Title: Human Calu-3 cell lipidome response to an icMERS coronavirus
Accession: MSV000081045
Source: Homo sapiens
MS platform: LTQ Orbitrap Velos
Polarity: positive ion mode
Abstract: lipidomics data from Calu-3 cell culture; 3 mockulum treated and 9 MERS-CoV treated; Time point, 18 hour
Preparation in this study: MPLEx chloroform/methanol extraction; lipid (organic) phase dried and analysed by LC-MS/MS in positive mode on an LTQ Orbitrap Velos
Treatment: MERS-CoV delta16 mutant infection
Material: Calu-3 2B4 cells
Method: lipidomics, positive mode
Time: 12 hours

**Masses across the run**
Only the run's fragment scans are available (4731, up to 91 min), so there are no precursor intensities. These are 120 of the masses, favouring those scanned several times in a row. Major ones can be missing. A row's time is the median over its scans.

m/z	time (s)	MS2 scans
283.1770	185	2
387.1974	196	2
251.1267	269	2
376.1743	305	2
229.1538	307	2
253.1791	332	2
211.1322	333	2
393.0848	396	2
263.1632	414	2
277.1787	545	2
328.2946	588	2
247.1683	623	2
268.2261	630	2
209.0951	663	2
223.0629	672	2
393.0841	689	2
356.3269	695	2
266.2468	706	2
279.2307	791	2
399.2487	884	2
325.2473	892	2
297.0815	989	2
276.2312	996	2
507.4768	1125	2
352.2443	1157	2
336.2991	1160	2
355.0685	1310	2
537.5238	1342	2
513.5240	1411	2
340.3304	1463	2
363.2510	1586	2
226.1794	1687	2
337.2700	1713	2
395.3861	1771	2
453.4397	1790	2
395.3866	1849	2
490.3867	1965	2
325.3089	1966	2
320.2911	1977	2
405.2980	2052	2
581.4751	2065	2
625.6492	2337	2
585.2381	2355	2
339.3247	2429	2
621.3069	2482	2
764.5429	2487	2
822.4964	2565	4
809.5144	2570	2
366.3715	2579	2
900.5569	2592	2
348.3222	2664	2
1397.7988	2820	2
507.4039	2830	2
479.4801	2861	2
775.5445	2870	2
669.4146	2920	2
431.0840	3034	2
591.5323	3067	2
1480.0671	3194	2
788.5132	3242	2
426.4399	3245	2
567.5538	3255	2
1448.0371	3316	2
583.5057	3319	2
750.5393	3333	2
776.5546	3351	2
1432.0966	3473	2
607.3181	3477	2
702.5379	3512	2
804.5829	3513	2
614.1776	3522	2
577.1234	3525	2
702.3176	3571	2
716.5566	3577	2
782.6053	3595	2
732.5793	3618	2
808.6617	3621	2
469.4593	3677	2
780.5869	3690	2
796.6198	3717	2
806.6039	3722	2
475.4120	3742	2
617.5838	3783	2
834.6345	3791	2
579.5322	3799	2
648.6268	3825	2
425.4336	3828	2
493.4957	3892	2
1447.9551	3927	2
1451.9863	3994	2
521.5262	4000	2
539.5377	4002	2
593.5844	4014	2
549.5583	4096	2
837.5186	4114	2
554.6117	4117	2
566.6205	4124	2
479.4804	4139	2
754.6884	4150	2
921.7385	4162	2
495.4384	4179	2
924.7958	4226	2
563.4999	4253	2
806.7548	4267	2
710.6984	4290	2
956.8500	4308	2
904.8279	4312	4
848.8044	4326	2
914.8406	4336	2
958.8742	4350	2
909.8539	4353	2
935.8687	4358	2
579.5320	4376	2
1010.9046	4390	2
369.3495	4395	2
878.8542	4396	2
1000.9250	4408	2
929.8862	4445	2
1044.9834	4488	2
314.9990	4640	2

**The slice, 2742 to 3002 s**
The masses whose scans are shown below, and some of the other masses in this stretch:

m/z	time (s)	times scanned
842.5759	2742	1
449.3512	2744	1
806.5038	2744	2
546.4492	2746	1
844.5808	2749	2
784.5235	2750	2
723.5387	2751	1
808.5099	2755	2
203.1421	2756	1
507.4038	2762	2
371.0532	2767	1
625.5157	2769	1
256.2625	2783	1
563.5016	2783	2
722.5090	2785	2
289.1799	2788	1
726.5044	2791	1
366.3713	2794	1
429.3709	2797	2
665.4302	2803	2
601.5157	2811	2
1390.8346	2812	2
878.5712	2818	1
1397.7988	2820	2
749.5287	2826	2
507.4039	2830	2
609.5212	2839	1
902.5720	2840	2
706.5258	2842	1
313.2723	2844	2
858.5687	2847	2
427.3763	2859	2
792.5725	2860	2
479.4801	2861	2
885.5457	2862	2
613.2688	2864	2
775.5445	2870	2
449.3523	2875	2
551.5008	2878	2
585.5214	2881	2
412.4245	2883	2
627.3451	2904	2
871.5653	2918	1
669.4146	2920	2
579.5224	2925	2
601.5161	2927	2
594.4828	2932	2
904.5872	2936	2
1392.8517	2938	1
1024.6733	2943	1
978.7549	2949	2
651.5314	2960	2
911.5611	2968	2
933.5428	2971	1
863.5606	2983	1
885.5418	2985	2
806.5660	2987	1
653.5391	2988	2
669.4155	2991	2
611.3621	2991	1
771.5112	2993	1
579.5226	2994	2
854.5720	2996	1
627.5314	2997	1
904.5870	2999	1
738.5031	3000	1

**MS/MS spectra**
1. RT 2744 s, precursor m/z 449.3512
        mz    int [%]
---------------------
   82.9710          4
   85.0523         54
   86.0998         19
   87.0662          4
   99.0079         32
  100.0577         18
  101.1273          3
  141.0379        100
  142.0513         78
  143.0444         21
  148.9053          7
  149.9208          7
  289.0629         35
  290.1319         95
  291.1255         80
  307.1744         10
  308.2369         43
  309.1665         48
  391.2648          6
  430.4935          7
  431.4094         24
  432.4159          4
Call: By mass alone: 143.0444 C5H7N2O3+, 99.0079 C4H3O3+.

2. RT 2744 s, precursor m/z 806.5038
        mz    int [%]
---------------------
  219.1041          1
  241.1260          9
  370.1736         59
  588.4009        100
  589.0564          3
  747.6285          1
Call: Likely formula C48H69N3O6 ([M+Na]+, ion C48H69N3NaO6+). Class: Benzene and substituted derivatives. A better scan would help confirm this.
Peak formulas, by exact mass: 370.1736: C18H25N3NaO4+

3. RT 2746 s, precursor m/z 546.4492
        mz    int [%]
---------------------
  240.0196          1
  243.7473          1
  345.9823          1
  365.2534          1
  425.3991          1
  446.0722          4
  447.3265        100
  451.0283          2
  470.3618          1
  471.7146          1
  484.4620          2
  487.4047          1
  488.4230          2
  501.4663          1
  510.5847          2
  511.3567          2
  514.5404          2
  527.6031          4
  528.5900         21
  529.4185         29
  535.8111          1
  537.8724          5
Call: Best ion formula, uncertain: C34H60NO4+. A better scan would help confirm this. Much of the strong signal is not assigned to this ion.

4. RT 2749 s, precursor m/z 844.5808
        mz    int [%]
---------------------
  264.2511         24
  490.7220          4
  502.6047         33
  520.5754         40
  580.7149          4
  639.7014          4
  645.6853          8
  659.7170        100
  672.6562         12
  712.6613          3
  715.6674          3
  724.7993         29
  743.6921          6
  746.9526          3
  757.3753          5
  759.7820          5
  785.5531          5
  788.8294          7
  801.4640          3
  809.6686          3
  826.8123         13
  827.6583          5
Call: Best ion formula, uncertain: C49H83NO8P+. Much of the strong signal is not assigned to this ion.

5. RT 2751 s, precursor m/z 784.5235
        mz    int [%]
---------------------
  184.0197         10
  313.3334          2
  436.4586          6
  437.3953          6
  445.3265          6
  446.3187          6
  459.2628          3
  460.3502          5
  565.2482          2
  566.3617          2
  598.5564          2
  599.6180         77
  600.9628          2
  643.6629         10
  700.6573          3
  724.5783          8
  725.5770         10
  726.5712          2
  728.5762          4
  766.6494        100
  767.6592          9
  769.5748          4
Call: Best ion formula, uncertain: C48H70N3O6+. This ion alone may not settle the call. Much of the strong signal is not assigned to this ion.

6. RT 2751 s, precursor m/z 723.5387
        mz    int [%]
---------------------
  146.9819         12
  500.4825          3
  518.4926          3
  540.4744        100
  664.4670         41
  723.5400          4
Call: A weak lead: SM 34:2;O2, C39H77N2O6P, [M+Na]+.
Peak formulas, by exact mass: 146.9819: C2H5NaO4P+ | 540.4744: C34H63NNaO2+ | 664.4670: C36H68NNaO6P+ (C3H9N lost) | 723.5400: C39H77N2NaO6P+ (precursor)

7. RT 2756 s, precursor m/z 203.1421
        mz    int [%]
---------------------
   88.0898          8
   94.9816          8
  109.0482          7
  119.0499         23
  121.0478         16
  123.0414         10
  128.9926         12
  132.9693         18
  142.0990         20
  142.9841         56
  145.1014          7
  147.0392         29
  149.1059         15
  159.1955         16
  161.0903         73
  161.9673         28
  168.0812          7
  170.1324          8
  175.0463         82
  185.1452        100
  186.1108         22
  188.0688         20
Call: By mass alone: 145.1014 C11H13+.

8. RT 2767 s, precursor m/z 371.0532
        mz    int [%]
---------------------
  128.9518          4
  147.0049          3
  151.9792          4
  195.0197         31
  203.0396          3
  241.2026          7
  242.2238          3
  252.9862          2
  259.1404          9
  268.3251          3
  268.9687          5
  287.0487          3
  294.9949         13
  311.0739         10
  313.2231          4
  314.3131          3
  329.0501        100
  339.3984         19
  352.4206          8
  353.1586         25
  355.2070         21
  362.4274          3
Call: Reads as metal adduct ion. A better scan would help confirm this.

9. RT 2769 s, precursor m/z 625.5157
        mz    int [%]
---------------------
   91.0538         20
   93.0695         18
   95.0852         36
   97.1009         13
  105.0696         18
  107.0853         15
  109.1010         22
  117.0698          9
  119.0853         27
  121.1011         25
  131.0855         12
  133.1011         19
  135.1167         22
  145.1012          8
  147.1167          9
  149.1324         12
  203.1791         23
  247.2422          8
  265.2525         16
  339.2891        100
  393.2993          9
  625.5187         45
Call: Likely formula C41H70O5 ([M+H-H2O]+, ion C41H69O4+). Class: Glycerolipids.
Peak formulas, by exact mass: 91.0538: C7H7+ | 93.0695: C7H9+ | 95.0852: C7H11+ | 97.1009: C7H13+ | 105.0696: C8H9+ | 107.0853: C8H11+ | 109.1010: C8H13+ | 117.0698: C9H9+ | 119.0853: C9H11+ | 121.1011: C9H13+ | 131.0855: C10H11+ | 133.1011: C10H13+ | 135.1167: C10H15+ | 145.1012: C11H13+ | 147.1167: C11H15+ | 149.1324: C11H17+ | 203.1791: C15H23+ | 247.2422: C18H31+ | 265.2525: C18H33O+ | 339.2891: C21H39O3+ | 393.2993: C24H41O4+ | 625.5187: C41H69O4+ (precursor)

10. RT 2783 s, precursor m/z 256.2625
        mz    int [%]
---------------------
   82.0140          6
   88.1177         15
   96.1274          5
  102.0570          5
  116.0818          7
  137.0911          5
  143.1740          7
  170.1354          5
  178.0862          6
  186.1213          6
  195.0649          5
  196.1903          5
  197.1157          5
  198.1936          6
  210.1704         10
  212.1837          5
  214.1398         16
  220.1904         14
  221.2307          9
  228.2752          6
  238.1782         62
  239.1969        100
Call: Best ion formula, uncertain: C16H34NO+. Much of the strong signal is not assigned to this ion.

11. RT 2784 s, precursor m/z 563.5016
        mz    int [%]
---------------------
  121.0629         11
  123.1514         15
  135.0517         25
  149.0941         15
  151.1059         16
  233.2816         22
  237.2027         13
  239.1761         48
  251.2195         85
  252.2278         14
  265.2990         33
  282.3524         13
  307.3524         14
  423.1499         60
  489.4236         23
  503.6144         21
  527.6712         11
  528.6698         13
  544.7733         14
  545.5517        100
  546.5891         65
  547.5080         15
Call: Composition C36H67O4+; not identified further. A better scan would help confirm this. Much of the strong signal is not assigned to this ion.

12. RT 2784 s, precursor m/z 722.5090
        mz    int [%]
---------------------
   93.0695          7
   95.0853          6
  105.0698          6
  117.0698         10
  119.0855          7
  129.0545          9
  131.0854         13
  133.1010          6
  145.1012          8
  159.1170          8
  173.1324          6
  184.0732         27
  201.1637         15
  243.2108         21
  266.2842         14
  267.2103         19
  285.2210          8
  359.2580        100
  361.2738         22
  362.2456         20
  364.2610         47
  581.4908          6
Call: Composition C41H73NO7P+; not identified further. Class: Glycerophospholipids.
Peak formulas, by exact mass: 93.0695: C7H9+ | 95.0853: C7H11+ | 105.0698: C8H9+ | 117.0698: C9H9+ | 119.0855: C9H11+ | 129.0545: C6H9O3+ | 131.0854: C10H11+ | 133.1010: C10H13+ | 145.1012: C11H13+ | 159.1170: C12H15+ | 173.1324: C13H17+ | 184.0732: C5H15NO4P+ | 201.1637: C15H21+ | 243.2108: C18H27+ | 266.2842: C18H36N+ | 267.2103: C20H27+ | 285.2210: C20H29O+ | 359.2580: C23H35O3+ | 361.2738: C23H37O3+ | 362.2456: C18H37NO4P+ | 364.2610: C18H39NO4P+

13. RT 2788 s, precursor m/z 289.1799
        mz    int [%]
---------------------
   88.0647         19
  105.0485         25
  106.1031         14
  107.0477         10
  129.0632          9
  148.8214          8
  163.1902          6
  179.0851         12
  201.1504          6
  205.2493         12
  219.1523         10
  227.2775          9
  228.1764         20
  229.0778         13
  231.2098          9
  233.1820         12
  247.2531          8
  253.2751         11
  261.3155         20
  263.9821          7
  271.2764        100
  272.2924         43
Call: Best ion formula, uncertain: C18H25O3+. A better scan would help confirm this. Much of the strong signal is not assigned to this ion.

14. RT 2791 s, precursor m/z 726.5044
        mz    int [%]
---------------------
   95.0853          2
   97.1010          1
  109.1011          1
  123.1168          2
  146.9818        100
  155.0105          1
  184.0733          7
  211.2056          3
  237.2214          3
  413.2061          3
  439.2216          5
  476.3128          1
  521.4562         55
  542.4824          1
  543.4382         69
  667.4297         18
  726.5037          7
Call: Likely formula C38H74NO8P ([M+Na]+, ion C38H74NNaO8P+). Class: Glycerophospholipids.
Peak formulas, by exact mass: 146.9818: C2H5NaO4P+ | 439.2216: C21H37NaO6P+ | 521.4562: C33H61O4+ | 667.4297: C35H65NaO8P+ (C3H9N lost) | 726.5037: C38H74NNaO8P+ (precursor)

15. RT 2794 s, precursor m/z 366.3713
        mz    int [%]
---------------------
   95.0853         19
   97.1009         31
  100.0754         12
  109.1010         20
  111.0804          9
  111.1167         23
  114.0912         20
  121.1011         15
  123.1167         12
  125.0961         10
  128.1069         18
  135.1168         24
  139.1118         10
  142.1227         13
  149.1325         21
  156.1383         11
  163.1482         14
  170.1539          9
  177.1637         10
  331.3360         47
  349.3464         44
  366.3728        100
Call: Likely formula C24H47NO ([M+H]+, ion C24H48NO+). Class: Fatty Acyls.
Peak formulas, by exact mass: 95.0853: C7H11+ | 97.1009: C7H13+ | 100.0754: C5H10NO+ | 109.1010: C8H13+ | 111.0804: C7H11O+ | 111.1167: C8H15+ | 114.0912: C6H12NO+ | 121.1011: C9H13+ | 123.1167: C9H15+ | 125.0961: C8H13O+ | 128.1069: C7H14NO+ | 135.1168: C10H15+ | 139.1118: C9H15O+ | 142.1227: C8H16NO+ | 149.1325: C11H17+ | 156.1383: C9H18NO+ | 163.1482: C12H19+ | 170.1539: C10H20NO+ | 177.1637: C13H21+ | 331.3360: C24H43+ (H2O + NH3 lost) | 349.3464: C24H45O+ (NH3 lost) | 366.3728: C24H48NO+ (precursor)

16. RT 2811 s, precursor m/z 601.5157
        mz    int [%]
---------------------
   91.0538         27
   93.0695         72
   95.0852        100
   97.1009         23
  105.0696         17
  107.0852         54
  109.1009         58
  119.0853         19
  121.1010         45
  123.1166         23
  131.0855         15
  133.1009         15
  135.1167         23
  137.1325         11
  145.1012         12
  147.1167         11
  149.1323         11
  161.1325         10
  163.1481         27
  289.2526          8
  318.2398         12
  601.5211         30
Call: Likely formula C39H70O5 ([M+H-H2O]+, ion C39H69O4+). Class: Glycerolipids.
Peak formulas, by exact mass: 91.0538: C7H7+ | 93.0695: C7H9+ | 95.0852: C7H11+ | 97.1009: C7H13+ | 105.0696: C8H9+ | 107.0852: C8H11+ | 109.1009: C8H13+ | 119.0853: C9H11+ | 121.1010: C9H13+ | 123.1166: C9H15+ | 131.0855: C10H11+ | 133.1009: C10H13+ | 135.1167: C10H15+ | 137.1325: C10H17+ | 145.1012: C11H13+ | 147.1167: C11H15+ | 149.1323: C11H17+ | 161.1325: C12H17+ | 163.1481: C12H19+ | 289.2526: C20H33O+ | 601.5211: C39H69O4+ (precursor)

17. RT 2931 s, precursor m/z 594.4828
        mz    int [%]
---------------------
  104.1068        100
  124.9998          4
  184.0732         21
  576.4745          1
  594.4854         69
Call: Composition C32H69NO6P+; not identified further. Class: Glycerophospholipids.
Peak formulas, by exact mass: 104.1068: C5H14NO+ | 184.0732: C5H15NO4P+ | 594.4854: C32H69NO6P+ (precursor)

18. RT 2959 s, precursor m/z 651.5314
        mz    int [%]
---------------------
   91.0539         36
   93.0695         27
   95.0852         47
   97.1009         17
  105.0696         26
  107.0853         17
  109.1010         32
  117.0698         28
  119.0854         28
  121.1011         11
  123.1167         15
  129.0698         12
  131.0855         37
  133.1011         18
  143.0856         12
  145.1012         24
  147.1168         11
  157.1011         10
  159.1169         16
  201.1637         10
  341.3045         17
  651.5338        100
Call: Likely formula C43H72O5 ([M+H-H2O]+, ion C43H71O4+). Class: Glycerolipids.
Peak formulas, by exact mass: 91.0539: C7H7+ | 93.0695: C7H9+ | 95.0852: C7H11+ | 97.1009: C7H13+ | 105.0696: C8H9+ | 107.0853: C8H11+ | 109.1010: C8H13+ | 117.0698: C9H9+ | 119.0854: C9H11+ | 121.1011: C9H13+ | 123.1167: C9H15+ | 129.0698: C10H9+ | 131.0855: C10H11+ | 133.1011: C10H13+ | 143.0856: C11H11+ | 145.1012: C11H13+ | 147.1168: C11H15+ | 157.1011: C12H13+ | 159.1169: C12H15+ | 201.1637: C15H21+ | 341.3045: C21H41O3+ | 651.5338: C43H71O4+ (precursor)

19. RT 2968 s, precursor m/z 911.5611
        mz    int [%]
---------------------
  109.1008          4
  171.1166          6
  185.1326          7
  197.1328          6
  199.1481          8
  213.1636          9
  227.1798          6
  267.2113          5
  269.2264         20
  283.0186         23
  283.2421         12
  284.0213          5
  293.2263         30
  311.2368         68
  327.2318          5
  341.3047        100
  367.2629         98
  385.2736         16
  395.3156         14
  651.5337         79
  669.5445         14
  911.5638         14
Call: Likely formula C49H83O13P ([M+H]+, ion C49H84O13P+). Class: Glycerophospholipids.
Peak formulas, by exact mass: 109.1008: C8H13+ | 171.1166: C13H15+ | 185.1326: C14H17+ | 197.1328: C15H17+ | 199.1481: C15H19+ | 213.1636: C16H21+ | 227.1798: C17H23+ | 267.2113: C20H27+ | 269.2264: C20H29+ | 283.2421: C21H31+ | 293.2263: C22H29+ | 311.2368: C22H31O+ | 327.2318: C22H31O2+ | 341.3047: C21H41O3+ | 367.2629: C25H35O2+ | 385.2736: C25H37O3+ | 395.3156: C24H43O4+ | 911.5638: C49H84O13P+ (precursor)

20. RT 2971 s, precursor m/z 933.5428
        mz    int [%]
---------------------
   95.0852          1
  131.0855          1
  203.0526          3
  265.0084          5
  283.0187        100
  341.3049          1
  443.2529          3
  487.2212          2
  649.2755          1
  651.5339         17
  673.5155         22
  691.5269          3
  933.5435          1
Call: Elutes with scan 19, and the two masses fit one molecule, C49H83O13P, as [M+H]+ there and [M+Na]+ here. Lipid PI 40:6 (C49H83O13P, [M+Na]+); chains and positions are not fixed.
Peak formulas, by exact mass: 265.0084: C6H11NaO8P+ | 283.0187: C6H13NaO9P+ | 933.5435: C49H83NaO13P+ (precursor)

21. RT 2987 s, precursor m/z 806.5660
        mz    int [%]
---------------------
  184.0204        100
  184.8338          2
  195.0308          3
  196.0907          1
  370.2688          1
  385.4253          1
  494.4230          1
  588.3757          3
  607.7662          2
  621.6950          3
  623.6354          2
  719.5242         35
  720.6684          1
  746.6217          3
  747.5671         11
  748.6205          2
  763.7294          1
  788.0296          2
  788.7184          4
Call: Best ion formula, uncertain: C46H81NO8P+. A better scan would help confirm this.

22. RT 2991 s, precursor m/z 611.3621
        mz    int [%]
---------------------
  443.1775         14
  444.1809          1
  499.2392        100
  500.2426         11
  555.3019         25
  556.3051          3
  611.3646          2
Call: Best ion formula, uncertain: C40H52O3P+. Class: Benzene and substituted derivatives.
Peak formulas, by exact mass: 443.1775: C28H28O3P+ | 499.2392: C32H36O3P+ | 555.3019: C36H44O3P+ (C4H8 lost) | 611.3646: C40H52O3P+ (precursor)
Candidates for C40H51O3P [M+H]+, with the chance of each: CC(C)(C)c1ccc(OP(Oc2ccc(-c3ccccc3)cc2)Oc2ccc(C(C)(C)C)cc2C(C)(C)C)c(C(C)(C)C)c1 (in silico), p=0.10 | not listed, p=0.90

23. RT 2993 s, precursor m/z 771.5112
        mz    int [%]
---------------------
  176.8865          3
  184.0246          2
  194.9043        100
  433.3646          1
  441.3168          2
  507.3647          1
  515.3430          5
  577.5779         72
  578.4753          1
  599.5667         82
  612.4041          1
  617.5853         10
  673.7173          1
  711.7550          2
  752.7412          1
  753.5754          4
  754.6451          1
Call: Best ion formula, uncertain: C40H77NaO10P+. This ion alone may not settle the call.

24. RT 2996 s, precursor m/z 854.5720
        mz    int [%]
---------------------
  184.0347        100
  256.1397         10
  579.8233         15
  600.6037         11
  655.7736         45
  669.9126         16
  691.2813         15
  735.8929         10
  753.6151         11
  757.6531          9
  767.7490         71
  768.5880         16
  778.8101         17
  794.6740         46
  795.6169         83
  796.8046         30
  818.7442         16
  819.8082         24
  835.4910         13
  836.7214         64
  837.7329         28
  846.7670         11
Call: Best ion formula, uncertain: C43H85NO13P+. This ion alone may not settle the call. Much of the strong signal is not assigned to this ion.

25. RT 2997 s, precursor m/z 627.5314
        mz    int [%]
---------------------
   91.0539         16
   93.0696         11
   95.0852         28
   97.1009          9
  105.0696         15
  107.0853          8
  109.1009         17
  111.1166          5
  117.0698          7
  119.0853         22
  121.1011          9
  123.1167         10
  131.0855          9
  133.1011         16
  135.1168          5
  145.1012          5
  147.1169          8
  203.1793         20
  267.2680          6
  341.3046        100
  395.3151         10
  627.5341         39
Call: Best ion formula, uncertain: C41H71O4+.
Peak formulas, by exact mass: 91.0539: C7H7+ | 93.0696: C7H9+ | 95.0852: C7H11+ | 97.1009: C7H13+ | 105.0696: C8H9+ | 107.0853: C8H11+ | 109.1009: C8H13+ | 111.1166: C8H15+ | 117.0698: C9H9+ | 119.0853: C9H11+ | 121.1011: C9H13+ | 123.1167: C9H15+ | 131.0855: C10H11+ | 133.1011: C10H13+ | 135.1168: C10H15+ | 145.1012: C11H13+ | 147.1169: C11H15+ | 203.1793: C15H23+ | 267.2680: C18H35O+ | 341.3046: C21H41O3+ | 395.3151: C24H43O4+ | 627.5341: C41H71O4+ (precursor)

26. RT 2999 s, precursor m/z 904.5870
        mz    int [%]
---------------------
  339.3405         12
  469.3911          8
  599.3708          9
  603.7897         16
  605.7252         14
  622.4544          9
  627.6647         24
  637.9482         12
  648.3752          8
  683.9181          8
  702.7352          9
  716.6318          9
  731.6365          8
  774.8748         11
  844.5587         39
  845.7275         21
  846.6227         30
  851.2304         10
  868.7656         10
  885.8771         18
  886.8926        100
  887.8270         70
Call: Best ion formula, uncertain: C47H87NO13P+. Much of the strong signal is not assigned to this ion.

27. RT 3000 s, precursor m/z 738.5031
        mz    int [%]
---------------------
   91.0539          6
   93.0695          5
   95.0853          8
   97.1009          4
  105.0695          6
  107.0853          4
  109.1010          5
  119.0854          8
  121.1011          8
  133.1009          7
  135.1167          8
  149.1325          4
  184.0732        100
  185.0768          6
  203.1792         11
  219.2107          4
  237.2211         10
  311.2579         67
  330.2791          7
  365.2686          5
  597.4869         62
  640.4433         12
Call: Composition C41H73NO8P+; not identified further. Class: Glycerophospholipids.
Peak formulas, by exact mass: 91.0539: C7H7+ | 93.0695: C7H9+ | 95.0853: C7H11+ | 105.0695: C8H9+ | 107.0853: C8H11+ | 109.1010: C8H13+ | 119.0854: C9H11+ | 121.1011: C9H13+ | 133.1009: C10H13+ | 135.1167: C10H15+ | 184.0732: C5H15NO4P+ | 203.1792: C15H23+ | 237.2211: C16H29O+ | 311.2579: C19H35O3+ | 330.2791: C22H36NO+ | 365.2686: C22H37O4+ | 597.4869: C39H65O4+ | 640.4433: C36H65O7P+•

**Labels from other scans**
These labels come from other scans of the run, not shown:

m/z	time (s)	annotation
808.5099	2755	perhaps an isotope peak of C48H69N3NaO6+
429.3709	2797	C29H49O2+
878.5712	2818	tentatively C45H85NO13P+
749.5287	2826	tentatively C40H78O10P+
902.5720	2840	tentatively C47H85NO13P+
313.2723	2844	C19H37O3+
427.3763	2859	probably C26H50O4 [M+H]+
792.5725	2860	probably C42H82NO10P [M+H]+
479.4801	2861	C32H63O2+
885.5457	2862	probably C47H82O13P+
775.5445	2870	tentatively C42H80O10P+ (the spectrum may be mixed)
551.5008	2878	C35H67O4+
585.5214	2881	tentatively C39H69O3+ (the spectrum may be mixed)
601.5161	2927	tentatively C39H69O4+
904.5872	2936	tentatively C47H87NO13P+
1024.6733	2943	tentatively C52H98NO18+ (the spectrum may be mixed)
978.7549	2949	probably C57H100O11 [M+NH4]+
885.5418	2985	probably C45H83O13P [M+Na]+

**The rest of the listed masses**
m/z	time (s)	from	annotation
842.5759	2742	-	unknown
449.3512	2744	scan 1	unknown
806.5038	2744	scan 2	probably C48H69N3O6 [M+Na]+
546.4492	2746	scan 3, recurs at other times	tentatively C34H60NO4+ (the spectrum may be mixed) (perhaps background, or a peak's tail)
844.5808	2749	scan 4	tentatively C49H83NO8P+ (the spectrum may be mixed)
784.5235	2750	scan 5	tentatively C48H70N3O6+ (the spectrum may be mixed)
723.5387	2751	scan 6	tentatively SM 34:2;O2, C39H77N2O6P [M+Na]+
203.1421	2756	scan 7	unknown
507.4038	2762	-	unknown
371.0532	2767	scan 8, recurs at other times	probably a metal adduct ion (perhaps background, or a peak's tail)
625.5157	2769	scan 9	probably C41H70O5 [M+H-H2O]+
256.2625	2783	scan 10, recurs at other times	tentatively C16H34NO+ (the spectrum may be mixed) (perhaps background, or a peak's tail)
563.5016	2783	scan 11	probably C36H67O4+ (the spectrum may be mixed)
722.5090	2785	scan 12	C41H73NO7P+
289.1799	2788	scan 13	tentatively C18H25O3+ (the spectrum may be mixed)
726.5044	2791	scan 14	probably C38H74NO8P [M+Na]+
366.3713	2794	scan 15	probably C24H47NO [M+H]+
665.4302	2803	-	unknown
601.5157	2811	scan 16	probably C39H70O5 [M+H-H2O]+
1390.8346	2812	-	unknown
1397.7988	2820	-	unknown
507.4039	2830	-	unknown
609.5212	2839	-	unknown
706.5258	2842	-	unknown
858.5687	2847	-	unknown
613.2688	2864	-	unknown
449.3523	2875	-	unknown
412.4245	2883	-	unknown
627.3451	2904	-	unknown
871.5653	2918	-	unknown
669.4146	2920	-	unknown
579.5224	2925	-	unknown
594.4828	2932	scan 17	C32H69NO6P+
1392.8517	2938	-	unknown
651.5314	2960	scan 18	probably C43H72O5 [M+H-H2O]+
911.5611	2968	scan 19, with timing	probably [M+H]+ of the molecule that gives 933.5428 (PI 40:6)
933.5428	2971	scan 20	PI 40:6, C49H83O13P [M+Na]+
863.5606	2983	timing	probably [M+H]+ of the molecule that gives 885.5418 (C45H83O13P)
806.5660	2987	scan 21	tentatively C46H81NO8P+
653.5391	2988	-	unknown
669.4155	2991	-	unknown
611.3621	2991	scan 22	tentatively C40H52O3P+
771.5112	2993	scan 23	tentatively C40H77NaO10P+
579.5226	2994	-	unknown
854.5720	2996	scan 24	tentatively C43H85NO13P+ (the spectrum may be mixed)
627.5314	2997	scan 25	tentatively C41H71O4+
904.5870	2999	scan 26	tentatively C47H87NO13P+ (the spectrum may be mixed)
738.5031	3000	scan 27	C41H73NO8P+

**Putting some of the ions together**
- At 2971 s, 2 masses probably come from one molecule, PI 40:6 (C49H83O13P): 933.5428 [M+Na]+ and 911.5611 [M+H]+.
- At 2985 s, 2 masses probably come from one molecule, C45H83O13P: 885.5418 [M+Na]+ and 863.5606 [M+H]+.